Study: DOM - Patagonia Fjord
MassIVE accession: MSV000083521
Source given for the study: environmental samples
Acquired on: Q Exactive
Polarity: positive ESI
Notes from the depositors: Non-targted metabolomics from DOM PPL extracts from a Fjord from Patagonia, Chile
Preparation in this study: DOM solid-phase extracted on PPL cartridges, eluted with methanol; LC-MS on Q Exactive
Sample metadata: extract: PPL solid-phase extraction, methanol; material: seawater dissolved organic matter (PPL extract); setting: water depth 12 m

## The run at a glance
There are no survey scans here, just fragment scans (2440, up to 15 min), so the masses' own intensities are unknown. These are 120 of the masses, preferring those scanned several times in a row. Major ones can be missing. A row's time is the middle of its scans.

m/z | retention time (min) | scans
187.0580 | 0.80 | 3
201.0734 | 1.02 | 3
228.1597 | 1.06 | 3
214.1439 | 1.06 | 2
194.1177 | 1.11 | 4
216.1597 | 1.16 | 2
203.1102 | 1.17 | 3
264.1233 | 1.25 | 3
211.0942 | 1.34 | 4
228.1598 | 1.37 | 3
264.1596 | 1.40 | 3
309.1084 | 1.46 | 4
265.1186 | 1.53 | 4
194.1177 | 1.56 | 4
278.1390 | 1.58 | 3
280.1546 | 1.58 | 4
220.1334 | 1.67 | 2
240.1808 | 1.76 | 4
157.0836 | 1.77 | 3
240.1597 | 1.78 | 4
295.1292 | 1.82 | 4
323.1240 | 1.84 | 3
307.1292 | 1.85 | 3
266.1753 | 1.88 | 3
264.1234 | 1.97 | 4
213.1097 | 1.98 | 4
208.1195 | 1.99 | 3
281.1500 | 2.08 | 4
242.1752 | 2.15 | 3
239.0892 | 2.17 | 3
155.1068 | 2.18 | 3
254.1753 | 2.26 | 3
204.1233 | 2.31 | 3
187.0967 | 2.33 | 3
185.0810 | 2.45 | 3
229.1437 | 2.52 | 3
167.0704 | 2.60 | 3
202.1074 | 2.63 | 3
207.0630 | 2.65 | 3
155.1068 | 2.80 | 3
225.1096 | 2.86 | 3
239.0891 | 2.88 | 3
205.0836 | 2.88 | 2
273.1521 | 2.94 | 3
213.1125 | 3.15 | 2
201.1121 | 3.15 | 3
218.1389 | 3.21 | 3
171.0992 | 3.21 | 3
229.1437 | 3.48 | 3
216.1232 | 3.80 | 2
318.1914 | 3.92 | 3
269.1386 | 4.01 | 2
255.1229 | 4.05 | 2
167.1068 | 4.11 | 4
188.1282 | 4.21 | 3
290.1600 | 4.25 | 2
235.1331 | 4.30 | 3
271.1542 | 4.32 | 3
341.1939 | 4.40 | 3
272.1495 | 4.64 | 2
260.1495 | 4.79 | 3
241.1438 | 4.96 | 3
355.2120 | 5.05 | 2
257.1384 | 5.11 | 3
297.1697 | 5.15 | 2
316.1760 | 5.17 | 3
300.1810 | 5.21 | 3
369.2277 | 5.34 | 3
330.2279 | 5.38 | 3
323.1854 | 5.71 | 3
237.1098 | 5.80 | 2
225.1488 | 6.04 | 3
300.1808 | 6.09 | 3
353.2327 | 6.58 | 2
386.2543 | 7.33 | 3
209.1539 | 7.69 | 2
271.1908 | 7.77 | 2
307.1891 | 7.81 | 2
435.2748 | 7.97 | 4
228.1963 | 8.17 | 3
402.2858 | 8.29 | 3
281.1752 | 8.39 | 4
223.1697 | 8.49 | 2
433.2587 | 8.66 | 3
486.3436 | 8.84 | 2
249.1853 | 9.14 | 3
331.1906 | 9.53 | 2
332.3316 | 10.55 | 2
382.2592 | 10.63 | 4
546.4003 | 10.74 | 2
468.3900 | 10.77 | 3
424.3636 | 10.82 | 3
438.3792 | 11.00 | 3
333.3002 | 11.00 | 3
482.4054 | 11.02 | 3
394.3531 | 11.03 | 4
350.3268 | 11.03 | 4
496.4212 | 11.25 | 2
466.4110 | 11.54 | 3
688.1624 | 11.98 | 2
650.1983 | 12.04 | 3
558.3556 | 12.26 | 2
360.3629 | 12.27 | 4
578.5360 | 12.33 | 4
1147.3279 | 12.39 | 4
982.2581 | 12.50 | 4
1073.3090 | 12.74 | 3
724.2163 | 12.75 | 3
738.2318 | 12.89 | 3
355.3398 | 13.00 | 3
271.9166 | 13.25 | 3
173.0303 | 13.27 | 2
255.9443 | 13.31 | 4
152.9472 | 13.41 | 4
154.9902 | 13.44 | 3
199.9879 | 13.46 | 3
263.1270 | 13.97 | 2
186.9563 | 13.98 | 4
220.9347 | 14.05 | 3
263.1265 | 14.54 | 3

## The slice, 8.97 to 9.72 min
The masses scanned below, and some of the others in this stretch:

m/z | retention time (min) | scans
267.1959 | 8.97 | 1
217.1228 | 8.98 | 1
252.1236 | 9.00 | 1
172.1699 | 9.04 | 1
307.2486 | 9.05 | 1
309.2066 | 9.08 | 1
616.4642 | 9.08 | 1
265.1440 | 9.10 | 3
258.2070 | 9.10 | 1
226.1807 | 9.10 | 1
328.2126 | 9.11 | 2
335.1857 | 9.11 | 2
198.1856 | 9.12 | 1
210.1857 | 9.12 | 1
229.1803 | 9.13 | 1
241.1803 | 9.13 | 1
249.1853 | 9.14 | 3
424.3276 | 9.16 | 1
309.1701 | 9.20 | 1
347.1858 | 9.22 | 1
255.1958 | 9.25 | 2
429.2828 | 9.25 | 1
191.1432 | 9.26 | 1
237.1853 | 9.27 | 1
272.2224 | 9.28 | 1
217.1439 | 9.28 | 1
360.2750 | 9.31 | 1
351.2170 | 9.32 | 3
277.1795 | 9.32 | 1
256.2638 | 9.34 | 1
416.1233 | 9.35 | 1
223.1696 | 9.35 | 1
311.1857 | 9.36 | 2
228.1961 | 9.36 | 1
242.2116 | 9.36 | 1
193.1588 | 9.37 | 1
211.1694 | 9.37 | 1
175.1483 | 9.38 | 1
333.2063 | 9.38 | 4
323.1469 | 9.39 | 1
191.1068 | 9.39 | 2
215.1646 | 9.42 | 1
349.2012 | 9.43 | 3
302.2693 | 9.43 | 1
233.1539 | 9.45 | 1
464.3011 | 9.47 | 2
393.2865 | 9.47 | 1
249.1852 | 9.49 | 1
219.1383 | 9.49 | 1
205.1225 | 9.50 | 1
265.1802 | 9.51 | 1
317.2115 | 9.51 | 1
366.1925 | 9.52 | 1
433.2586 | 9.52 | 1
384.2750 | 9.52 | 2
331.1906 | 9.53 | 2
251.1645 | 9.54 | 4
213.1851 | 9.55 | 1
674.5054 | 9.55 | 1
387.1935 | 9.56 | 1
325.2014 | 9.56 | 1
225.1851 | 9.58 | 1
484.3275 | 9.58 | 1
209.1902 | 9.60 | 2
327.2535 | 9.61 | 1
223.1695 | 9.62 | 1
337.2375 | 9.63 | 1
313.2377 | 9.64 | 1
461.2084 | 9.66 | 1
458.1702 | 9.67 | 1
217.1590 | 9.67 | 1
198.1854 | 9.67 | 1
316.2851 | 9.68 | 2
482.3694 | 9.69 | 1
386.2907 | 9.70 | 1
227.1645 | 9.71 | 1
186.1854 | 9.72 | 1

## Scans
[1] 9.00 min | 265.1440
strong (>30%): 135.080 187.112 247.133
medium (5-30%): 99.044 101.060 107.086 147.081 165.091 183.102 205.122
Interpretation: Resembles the [M+H]+ spectrum of Rupestonic acid (C=C(C(=O)O)C1CCC(C)C2CC(=O)C(C)=C2C1, m/z 249.1485); the precursor differs by +O. So [M+H]+ of C15H20O4. Treat the relationship as a lead only.

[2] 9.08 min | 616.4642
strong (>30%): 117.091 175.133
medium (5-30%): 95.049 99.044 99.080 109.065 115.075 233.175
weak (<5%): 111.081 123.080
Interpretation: [M+NH4]+ of C30H62O11; best candidate, uncertain: PPG (10), CC(O)COC(C)COC(C)COC(C)COC(C)COC(C)COC(C)COC(C)COC(C)COC(C)CO. Confidence 0.66.
Candidates for C30H62O11 [M+NH4]+, with the chance of each: PPG (10), CC(O)COC(C)COC(C)COC(C)COC(C)COC(C)COC(C)COC(C)COC(C)COC(C)CO (66%); CC(O)COC(C)COC(C)COC(C)COC(C)COCC(C)OCC(C)OCC(C)OCC(C)OCC(C)O (7%); other (27%)

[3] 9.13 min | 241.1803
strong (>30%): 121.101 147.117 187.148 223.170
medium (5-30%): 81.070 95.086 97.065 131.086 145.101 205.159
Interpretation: Mass differences fit H2O to 223.170, 2 H2O to 205.159, 3 H2O to 187.148. Tentatively the lipid FA 14:2;O (C14H24O3, [M+H]+). Confidence 0.51.

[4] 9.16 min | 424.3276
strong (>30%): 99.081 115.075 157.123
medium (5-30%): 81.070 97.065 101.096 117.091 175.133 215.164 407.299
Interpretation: Tentatively C=CCOCC(C)OCC(C)OCC(C)OCC(C)OCC(C)OCC(C)O or a related isomer (C21H42O7, [M+NH4]+). Confidence 0.50. Class: Organooxygen compounds.
Candidates for C21H42O7 [M+NH4]+, with the chance of each: C=CCOCC(C)OCC(C)OCC(C)OCC(C)OCC(C)OCC(C)O (41%); other (59%)

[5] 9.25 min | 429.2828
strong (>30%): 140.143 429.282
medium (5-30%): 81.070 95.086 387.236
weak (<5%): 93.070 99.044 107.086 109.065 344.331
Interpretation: Mass differences fit C3H6 to 387.236. The ion is C21H42NaO7+. This ion alone may not settle the call.

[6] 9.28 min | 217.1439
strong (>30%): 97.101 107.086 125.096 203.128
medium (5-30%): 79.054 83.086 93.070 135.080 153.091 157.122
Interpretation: Likely Dimethyl azelate, COC(=O)CCCCCCCC(=O)OC (C11H20O4, [M+H]+). Confidence 0.71. Class: Fatty Acyls.
Candidates for C11H20O4 [M+H]+, with the chance of each: Dimethyl azelate, COC(=O)CCCCCCCC(=O)OC (71%); 10-Methoxy-10-oxodecanoic acid, COC(=O)CCCCCCCCC(=O)O (4%); other (25%)

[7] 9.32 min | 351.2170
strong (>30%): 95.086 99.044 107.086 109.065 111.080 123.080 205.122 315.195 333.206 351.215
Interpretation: Mass differences fit H2O to 333.206, 2 H2O to 315.195. The ion is C20H31O5+. This scan alone may not settle the call. Confidence 0.98.

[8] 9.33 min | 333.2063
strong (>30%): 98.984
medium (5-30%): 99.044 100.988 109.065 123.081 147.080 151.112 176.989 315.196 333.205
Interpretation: The ion is C20H29O4+. Much of the strong signal is not assigned to this ion.

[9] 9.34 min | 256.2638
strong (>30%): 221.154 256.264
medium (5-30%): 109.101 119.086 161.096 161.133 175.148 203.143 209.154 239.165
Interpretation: Ion formula probably C16H34NO+.

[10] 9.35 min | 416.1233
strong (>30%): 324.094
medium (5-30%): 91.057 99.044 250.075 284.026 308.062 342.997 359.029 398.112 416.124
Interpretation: Mass differences fit H2O to 398.112. Low-mass fragments fit 99.044 C5H7O2+. No confident formula. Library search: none.

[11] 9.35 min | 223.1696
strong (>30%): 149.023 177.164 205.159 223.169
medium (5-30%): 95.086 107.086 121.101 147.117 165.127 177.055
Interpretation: Mass differences fit H2O to 205.159, CH2O2 to 177.164. The ion is C14H23O2+. Confidence 1.00.

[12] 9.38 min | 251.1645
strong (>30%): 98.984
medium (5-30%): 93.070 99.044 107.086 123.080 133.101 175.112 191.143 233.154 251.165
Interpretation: Mass differences fit H2O to 233.154, C2H4O2 to 191.143. The ion is C15H23O3+.

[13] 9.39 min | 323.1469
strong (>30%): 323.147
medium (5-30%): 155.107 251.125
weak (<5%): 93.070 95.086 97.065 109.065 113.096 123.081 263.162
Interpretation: Ion formula probably C15H24NaO6+. Confidence 0.84.

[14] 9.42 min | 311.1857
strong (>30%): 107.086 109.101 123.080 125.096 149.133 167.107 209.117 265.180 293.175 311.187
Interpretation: The ion is C17H27O5+. Confidence 0.97.

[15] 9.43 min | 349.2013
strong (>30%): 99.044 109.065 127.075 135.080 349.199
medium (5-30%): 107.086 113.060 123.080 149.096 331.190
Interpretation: The ion is C20H29O5+. Confidence 0.99.

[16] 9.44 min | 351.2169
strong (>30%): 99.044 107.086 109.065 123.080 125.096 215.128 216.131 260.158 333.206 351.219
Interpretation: Mass differences fit H2O to 333.206. The ion is C20H31O5+. This scan alone may not settle the call. Confidence 0.98.

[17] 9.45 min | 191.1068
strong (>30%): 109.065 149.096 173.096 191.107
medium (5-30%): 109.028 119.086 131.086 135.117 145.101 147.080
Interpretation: The ion is C12H15O2+. Confidence 1.00.

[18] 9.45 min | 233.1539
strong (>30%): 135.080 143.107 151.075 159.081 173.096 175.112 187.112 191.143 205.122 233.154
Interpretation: The ion is C15H21O2+. Confidence 1.00.

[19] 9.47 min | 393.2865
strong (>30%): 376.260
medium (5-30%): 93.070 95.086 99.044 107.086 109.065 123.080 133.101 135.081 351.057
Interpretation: Mass differences fit NH3 to 376.260. Ion formula probably C21H37N4O3+. This scan alone may not settle the call. Confidence 0.82.

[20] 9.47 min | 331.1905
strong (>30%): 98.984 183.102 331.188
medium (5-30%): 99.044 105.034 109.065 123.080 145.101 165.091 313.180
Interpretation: Mass differences fit H2O to 313.180. Low-mass fragments fit 109.065 C7H9O+, 99.044 C5H7O2+. No confident formula. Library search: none.

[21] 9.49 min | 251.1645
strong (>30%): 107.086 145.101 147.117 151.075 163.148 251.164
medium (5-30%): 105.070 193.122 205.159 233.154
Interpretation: Ion C15H23O3+, likely [M+H]+ of C15H22O3; structure open. Confidence 0.88.

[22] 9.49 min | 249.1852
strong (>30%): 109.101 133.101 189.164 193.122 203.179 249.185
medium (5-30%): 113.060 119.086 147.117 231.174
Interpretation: The ion is C16H25O2+. Confidence 1.00.

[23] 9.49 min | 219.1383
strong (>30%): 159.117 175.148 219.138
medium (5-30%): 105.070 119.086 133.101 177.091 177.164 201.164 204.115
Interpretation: The ion is C14H19O2+. Confidence 0.99.

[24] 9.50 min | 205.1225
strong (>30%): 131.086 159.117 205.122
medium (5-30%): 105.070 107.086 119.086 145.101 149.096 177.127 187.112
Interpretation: The ion is C13H17O2+. Confidence 1.00.

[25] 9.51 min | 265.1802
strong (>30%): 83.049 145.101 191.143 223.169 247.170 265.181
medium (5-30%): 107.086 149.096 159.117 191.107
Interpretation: The ion is C16H25O3+. Confidence 0.99.

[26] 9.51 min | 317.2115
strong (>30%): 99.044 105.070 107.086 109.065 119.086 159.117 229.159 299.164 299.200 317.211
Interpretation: The ion is C20H29O3+. Confidence 1.00.

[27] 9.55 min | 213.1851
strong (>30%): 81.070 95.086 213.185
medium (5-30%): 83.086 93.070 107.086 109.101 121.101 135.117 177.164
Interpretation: Ion C13H25O2+, likely [M+H]+ of C13H24O2; structure open. Confidence 0.91.

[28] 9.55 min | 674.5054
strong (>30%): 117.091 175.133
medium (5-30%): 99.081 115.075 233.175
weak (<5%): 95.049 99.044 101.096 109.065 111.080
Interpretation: [M+NH4]+ of C33H68O12; best candidate, uncertain: PPG (11), CC(O)COC(C)COC(C)COC(C)COC(C)COC(C)COC(C)COC(C)COC(C)COC(C)COC(C)CO. Confidence 0.68. Class: Organooxygen compounds.
Candidates for C33H68O12 [M+NH4]+, with the chance of each: PPG (11), CC(O)COC(C)COC(C)COC(C)COC(C)COC(C)COC(C)COC(C)COC(C)COC(C)COC(C)CO (68%); other (32%)

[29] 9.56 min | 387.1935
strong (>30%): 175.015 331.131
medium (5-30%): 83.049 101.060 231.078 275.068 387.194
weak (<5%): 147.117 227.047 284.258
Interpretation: Mass differences fit C4H8 to 331.131. Ion formula probably C21H27N2O5+.

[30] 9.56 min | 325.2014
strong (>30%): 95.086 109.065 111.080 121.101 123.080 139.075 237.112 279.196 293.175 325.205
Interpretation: The ion is C18H29O5+. Confidence 0.98.

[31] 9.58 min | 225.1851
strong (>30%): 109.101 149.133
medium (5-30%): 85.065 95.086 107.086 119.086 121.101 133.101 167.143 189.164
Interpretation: Ion C14H25O2+, likely [M+H]+ of C14H24O2; structure open. Confidence 0.74.

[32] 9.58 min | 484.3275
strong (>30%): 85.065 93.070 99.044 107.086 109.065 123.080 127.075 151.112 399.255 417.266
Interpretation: Ion C26H46NO7+, likely [M+NH4]+ of C26H42O7; structure open. Confidence 0.94.

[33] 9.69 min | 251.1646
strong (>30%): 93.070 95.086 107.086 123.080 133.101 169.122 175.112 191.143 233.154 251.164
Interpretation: The ion is C15H23O3+. Confidence 1.00.

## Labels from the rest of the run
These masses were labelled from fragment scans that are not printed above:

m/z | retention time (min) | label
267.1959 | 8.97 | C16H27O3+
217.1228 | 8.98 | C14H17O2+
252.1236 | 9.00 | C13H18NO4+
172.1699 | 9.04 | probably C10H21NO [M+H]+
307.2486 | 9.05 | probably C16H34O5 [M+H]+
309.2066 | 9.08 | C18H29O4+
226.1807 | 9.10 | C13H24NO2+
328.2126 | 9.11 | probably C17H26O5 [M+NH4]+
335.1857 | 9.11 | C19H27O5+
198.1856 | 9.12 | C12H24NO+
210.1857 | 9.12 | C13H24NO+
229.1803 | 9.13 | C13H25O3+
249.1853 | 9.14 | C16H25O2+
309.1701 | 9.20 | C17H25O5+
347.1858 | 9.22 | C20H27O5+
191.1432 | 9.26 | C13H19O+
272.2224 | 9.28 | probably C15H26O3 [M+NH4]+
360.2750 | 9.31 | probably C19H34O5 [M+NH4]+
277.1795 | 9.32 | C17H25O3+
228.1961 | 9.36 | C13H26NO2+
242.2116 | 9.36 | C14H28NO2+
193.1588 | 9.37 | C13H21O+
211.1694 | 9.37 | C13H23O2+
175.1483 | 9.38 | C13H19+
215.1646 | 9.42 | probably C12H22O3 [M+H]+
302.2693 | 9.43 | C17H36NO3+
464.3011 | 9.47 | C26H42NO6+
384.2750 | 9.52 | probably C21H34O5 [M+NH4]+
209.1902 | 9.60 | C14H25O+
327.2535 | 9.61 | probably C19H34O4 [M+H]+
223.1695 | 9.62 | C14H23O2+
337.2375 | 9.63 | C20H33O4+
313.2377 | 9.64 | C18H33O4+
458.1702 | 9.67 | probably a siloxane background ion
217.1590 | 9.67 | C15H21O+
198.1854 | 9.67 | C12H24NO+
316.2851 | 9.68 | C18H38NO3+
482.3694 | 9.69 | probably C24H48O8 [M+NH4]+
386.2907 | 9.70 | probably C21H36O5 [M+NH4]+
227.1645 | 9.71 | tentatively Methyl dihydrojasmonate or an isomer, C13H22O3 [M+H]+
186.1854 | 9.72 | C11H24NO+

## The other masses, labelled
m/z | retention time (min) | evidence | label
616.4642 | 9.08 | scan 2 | tentatively PPG (10), C30H62O11 [M+NH4]+, usually a lab contaminant
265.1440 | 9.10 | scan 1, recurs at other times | probably C15H20O4 [M+H]+ (perhaps background, or a peak's tail)
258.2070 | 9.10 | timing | probably [M+NH4]+ of the molecule that gives 241.1803 (tentatively FA 14:2;O)
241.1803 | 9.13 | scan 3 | tentatively FA 14:2;O, C14H24O3 [M+H]+
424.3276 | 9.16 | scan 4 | tentatively C=CCOCC(C)OCC(C)OCC(C)OCC(C)OCC(C)OCC(C)O or an isomer, C21H42O7 [M+NH4]+, usually a lab contaminant
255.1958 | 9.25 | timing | probably [M+H]+ of the molecule that gives 272.2224 (C15H26O3)
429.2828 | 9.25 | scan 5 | probably C21H42NaO7+
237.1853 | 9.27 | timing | probably [M+H-H2O]+ of the molecule that gives 272.2224 (C15H26O3)
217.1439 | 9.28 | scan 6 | likely Dimethyl azelate, C11H20O4 [M+H]+
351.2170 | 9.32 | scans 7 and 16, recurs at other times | probably C20H31O5+ (perhaps background, or a peak's tail)
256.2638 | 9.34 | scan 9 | tentatively C16H34NO+
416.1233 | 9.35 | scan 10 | not assigned
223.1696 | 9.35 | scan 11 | C14H23O2+
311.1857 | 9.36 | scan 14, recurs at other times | C17H27O5+ (perhaps background, or a peak's tail)
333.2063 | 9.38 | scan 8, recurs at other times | probably C20H29O4+ (the spectrum may be mixed) (perhaps background, or a peak's tail)
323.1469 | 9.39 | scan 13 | tentatively C15H24NaO6+
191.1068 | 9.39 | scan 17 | C12H15O2+
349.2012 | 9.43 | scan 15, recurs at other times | C20H29O5+ (perhaps background, or a peak's tail)
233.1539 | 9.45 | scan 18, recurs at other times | C15H21O2+ (perhaps background, or a peak's tail)
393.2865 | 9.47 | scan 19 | tentatively C21H37N4O3+
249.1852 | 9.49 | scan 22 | C16H25O2+
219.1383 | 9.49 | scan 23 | C14H19O2+
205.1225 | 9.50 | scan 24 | C13H17O2+
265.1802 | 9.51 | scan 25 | C16H25O3+
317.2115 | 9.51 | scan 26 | C20H29O3+
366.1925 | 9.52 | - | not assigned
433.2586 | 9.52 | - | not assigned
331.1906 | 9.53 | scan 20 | not assigned
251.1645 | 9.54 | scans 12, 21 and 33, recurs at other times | probably C15H22O3 [M+H]+ (perhaps background, or a peak's tail)
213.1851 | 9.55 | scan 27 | probably C13H24O2 [M+H]+
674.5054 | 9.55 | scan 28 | tentatively PPG (11), C33H68O12 [M+NH4]+, usually a lab contaminant
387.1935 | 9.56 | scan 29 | tentatively C21H27N2O5+
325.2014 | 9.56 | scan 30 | C18H29O5+
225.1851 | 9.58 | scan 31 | probably C14H24O2 [M+H]+
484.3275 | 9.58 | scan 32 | probably C26H42O7 [M+NH4]+
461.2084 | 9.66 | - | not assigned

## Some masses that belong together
- At 9.13 min, 2 masses probably come from one molecule, tentatively FA 14:2;O (C14H24O3): 241.1803 [M+H]+ and 258.2070 [M+NH4]+.
- At 9.28 min, 3 masses probably come from one molecule, C15H26O3: 272.2224 [M+NH4]+, 255.1958 [M+H]+ and 237.1853 [M+H-H2O]+.